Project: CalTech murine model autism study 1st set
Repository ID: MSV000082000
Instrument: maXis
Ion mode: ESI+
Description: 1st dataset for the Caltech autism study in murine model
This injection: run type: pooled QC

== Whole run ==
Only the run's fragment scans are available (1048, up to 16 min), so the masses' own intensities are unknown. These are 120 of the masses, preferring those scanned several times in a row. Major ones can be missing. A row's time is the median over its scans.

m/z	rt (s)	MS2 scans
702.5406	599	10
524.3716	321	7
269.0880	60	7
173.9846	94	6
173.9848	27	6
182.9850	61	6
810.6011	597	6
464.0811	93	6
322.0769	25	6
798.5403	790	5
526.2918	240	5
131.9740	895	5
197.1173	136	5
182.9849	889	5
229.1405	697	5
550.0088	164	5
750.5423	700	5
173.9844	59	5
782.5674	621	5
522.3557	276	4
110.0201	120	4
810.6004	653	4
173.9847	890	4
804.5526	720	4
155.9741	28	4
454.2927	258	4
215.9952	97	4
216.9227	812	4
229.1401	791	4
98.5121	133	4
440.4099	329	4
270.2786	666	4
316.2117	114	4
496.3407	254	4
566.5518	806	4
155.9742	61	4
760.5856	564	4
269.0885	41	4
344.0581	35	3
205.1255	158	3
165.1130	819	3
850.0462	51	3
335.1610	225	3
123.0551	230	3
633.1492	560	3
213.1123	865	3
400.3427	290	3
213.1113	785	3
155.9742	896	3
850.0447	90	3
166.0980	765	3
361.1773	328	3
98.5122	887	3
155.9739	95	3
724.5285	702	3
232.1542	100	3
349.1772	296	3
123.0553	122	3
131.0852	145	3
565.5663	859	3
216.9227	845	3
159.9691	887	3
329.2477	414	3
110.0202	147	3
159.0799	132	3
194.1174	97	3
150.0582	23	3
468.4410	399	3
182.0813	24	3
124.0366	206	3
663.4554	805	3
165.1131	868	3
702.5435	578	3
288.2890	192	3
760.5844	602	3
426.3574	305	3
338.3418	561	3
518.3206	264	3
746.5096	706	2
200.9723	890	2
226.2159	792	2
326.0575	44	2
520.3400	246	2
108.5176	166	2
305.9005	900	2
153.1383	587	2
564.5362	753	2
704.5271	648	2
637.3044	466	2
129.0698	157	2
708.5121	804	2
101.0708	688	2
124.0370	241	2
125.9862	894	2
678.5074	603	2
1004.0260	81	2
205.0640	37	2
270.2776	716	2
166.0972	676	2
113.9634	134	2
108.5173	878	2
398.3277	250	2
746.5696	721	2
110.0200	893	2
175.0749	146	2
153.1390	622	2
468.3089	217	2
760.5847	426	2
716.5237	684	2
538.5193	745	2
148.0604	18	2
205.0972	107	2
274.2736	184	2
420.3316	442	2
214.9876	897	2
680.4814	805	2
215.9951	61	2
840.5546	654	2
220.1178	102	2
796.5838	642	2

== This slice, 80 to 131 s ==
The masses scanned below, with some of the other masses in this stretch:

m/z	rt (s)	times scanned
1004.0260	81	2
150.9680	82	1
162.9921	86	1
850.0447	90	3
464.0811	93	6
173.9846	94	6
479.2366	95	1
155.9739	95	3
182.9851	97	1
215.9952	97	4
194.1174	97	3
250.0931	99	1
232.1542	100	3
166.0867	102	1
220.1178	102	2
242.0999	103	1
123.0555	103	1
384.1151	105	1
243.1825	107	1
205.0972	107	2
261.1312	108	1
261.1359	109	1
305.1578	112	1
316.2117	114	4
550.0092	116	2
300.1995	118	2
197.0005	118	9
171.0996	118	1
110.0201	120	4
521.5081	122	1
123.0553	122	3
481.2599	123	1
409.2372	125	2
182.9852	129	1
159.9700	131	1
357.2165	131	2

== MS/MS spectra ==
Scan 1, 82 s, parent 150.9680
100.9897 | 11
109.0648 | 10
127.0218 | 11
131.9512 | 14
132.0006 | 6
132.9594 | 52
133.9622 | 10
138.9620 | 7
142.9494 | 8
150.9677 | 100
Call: Reads as inorganic or metal-containing ion.

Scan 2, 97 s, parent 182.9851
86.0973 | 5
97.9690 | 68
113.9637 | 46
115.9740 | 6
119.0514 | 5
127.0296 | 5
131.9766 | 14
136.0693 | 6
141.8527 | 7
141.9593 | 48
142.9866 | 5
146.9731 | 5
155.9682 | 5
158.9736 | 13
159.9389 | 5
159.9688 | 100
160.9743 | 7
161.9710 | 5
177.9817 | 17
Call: Reads as inorganic or metal-containing ion.

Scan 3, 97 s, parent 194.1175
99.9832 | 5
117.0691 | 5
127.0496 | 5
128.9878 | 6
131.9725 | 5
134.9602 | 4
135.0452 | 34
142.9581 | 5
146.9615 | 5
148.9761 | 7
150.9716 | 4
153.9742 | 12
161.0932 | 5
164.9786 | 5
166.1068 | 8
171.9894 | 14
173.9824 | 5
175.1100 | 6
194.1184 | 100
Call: No formula scored well. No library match.

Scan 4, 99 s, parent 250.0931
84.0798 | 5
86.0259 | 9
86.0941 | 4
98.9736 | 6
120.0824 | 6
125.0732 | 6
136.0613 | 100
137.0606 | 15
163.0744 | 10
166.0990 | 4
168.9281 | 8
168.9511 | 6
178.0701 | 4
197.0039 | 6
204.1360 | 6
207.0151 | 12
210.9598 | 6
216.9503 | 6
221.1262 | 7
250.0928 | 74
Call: Tentatively Adenosine, Nc1ncnc2c1ncn2C1OC(CO)C(O)C1O or a related isomer (C10H13N5O4, [M+H-H2O]+).
Peak formulas, by exact mass: 250.0928 precursor; 163.0744 C8H9N3O+•; 136.0613 C5H6N5+ (C5H6O3 lost)

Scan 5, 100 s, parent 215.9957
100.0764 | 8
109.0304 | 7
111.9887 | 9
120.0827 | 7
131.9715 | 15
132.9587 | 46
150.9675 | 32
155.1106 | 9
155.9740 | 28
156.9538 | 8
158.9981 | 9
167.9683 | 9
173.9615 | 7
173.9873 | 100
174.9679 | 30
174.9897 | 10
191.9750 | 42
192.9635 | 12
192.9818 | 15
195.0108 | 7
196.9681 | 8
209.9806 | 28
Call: Reads as inorganic or metal-containing ion.

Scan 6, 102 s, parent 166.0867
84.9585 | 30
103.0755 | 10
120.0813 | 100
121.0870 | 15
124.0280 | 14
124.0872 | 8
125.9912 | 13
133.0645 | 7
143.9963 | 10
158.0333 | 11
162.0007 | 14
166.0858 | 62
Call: Likely formula C9H11NO2 ([M+H]+, ion C9H12NO2+).
Possible structures for C9H11NO2 [M+H]+ (probability): Phenylalanine, NC(Cc1ccccc1)C(=O)O (17%); other (83%)
Peak formulas, by exact mass: 166.0858 precursor; 120.0813 C8H10N+ (CH2O2 lost)

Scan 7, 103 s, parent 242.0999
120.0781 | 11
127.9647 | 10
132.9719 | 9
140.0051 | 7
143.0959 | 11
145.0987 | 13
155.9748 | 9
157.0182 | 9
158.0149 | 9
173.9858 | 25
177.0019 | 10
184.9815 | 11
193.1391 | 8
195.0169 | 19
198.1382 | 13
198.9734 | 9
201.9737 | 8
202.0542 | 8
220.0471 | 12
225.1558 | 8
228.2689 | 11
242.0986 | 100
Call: Ion formula C9H17NNaO5+; adduct and structure open. Another ion of the same compound would help confirm this.

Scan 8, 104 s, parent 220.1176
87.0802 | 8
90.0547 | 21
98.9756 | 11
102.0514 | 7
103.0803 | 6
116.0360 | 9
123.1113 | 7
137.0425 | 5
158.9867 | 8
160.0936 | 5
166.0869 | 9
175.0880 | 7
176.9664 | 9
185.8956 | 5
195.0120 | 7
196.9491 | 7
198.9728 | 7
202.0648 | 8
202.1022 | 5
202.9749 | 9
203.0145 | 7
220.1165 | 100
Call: Likely formula C9H17NO5 ([M+H]+, ion C9H18NO5+).

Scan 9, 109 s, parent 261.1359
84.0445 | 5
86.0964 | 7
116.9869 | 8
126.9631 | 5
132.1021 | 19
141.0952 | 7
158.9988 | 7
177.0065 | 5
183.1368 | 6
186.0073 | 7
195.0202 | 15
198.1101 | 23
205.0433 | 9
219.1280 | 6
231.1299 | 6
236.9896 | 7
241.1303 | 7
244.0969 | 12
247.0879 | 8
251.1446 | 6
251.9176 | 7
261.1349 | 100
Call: No formula scored well. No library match.

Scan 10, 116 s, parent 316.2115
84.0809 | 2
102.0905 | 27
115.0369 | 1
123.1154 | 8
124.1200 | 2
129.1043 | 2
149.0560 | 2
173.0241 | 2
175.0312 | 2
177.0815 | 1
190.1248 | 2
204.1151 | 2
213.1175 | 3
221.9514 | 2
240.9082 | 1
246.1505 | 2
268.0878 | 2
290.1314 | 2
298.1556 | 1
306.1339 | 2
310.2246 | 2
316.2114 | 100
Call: Tentative composition C16H30NO5+.
Possible structures for C16H29NO5 [M+H]+ (probability): COC(=O)CCC(=O)OCCN1C(C)(C)CC(O)CC1(C)C (38%); other (62%)
Peak formulas, by exact mass: 316.2114 precursor; 123.1154 C9H15+ (C7H15NO5 lost); 102.0905 C5H12NO+; 84.0809 C5H10N+

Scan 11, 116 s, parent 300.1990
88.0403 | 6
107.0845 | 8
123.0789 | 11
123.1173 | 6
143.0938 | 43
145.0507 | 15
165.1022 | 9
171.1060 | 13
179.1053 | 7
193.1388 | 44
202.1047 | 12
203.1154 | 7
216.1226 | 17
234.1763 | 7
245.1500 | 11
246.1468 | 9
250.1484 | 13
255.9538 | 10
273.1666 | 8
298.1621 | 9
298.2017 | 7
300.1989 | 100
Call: No formula scored well. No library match.

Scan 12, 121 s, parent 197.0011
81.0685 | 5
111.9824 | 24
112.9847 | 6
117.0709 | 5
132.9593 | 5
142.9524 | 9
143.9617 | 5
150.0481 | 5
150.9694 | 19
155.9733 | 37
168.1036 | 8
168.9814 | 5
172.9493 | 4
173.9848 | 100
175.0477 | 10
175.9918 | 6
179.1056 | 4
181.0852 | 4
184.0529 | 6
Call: Reads as inorganic or metal-containing ion.

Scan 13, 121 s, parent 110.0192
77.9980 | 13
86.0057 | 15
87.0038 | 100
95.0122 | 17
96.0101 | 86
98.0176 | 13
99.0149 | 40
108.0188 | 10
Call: Reads as inorganic or metal-containing ion.

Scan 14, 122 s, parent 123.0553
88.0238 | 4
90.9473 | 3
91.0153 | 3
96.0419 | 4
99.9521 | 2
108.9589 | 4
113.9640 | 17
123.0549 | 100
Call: Tentative composition C6H7N2O+. A better scan would help confirm this.

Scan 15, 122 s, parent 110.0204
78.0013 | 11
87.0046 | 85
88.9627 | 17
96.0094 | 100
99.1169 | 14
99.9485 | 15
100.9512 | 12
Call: Reads as inorganic or metal-containing ion.

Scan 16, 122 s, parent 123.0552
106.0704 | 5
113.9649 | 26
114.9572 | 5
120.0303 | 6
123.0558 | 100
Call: Likely formula C6H6N2O ([M+H]+, ion C6H7N2O+).

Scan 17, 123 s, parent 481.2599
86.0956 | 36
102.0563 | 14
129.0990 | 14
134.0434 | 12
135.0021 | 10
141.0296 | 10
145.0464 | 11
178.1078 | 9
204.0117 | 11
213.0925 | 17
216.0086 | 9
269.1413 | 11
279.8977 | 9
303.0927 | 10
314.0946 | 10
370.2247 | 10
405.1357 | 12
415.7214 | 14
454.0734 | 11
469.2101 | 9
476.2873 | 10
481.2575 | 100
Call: No formula scored well. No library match.

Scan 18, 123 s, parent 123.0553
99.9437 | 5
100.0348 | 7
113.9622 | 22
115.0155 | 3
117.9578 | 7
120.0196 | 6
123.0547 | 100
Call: Tentative composition C6H7N2O+.

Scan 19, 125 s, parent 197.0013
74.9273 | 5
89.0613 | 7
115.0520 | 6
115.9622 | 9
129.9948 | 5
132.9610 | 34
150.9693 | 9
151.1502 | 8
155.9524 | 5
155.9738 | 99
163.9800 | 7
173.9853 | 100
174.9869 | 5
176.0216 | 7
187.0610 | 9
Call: Reads as inorganic or metal-containing ion.

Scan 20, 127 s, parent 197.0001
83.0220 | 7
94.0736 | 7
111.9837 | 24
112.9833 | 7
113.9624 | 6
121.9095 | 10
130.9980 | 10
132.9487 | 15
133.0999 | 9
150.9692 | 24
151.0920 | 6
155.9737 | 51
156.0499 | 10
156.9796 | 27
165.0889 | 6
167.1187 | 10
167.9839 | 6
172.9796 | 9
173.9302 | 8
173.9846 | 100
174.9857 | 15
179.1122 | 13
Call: Reads as inorganic or metal-containing ion.

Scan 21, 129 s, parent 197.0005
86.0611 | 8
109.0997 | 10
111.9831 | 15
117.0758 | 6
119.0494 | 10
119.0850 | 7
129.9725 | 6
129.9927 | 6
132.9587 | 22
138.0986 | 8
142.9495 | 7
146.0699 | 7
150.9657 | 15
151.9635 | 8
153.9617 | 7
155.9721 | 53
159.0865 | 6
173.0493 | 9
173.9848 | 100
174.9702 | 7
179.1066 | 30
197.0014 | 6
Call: Reads as inorganic or metal-containing ion.

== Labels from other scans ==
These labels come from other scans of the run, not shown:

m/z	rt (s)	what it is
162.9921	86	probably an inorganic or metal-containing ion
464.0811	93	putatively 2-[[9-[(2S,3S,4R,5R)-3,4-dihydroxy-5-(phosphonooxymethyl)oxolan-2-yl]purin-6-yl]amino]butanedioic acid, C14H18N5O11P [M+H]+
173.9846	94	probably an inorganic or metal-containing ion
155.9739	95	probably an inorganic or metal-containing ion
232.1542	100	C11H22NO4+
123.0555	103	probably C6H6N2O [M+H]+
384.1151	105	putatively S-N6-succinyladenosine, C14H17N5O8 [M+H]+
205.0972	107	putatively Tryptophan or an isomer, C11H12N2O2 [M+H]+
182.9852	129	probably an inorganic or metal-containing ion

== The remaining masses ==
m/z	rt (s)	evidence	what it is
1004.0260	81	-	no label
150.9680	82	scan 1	probably an inorganic or metal-containing ion
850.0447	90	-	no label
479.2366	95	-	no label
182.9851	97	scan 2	probably an inorganic or metal-containing ion
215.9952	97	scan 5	probably an inorganic or metal-containing ion
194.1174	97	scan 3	no label
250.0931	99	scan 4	tentatively Adenosine or an isomer, C10H13N5O4 [M+H-H2O]+
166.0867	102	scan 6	probably C9H11NO2 [M+H]+
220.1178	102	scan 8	probably C9H17NO5 [M+H]+
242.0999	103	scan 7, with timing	probably [M+Na]+ of the molecule that gives 220.1178 (C9H17NO5)
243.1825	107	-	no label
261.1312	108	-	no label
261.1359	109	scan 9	no label
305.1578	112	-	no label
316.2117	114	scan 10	tentatively C16H30NO5+
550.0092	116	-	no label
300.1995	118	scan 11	no label
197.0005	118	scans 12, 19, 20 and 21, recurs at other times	probably an inorganic or metal-containing ion (perhaps background, or a peak's tail)
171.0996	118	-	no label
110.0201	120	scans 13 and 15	probably an inorganic or metal-containing ion
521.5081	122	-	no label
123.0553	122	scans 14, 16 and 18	probably C6H6N2O [M+H]+
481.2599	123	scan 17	no label
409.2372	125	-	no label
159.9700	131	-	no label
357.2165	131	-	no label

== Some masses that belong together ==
- At 102 s, 2 masses probably come from one molecule, C9H17NO5: 220.1178 [M+H]+ and 242.0999 [M+Na]+.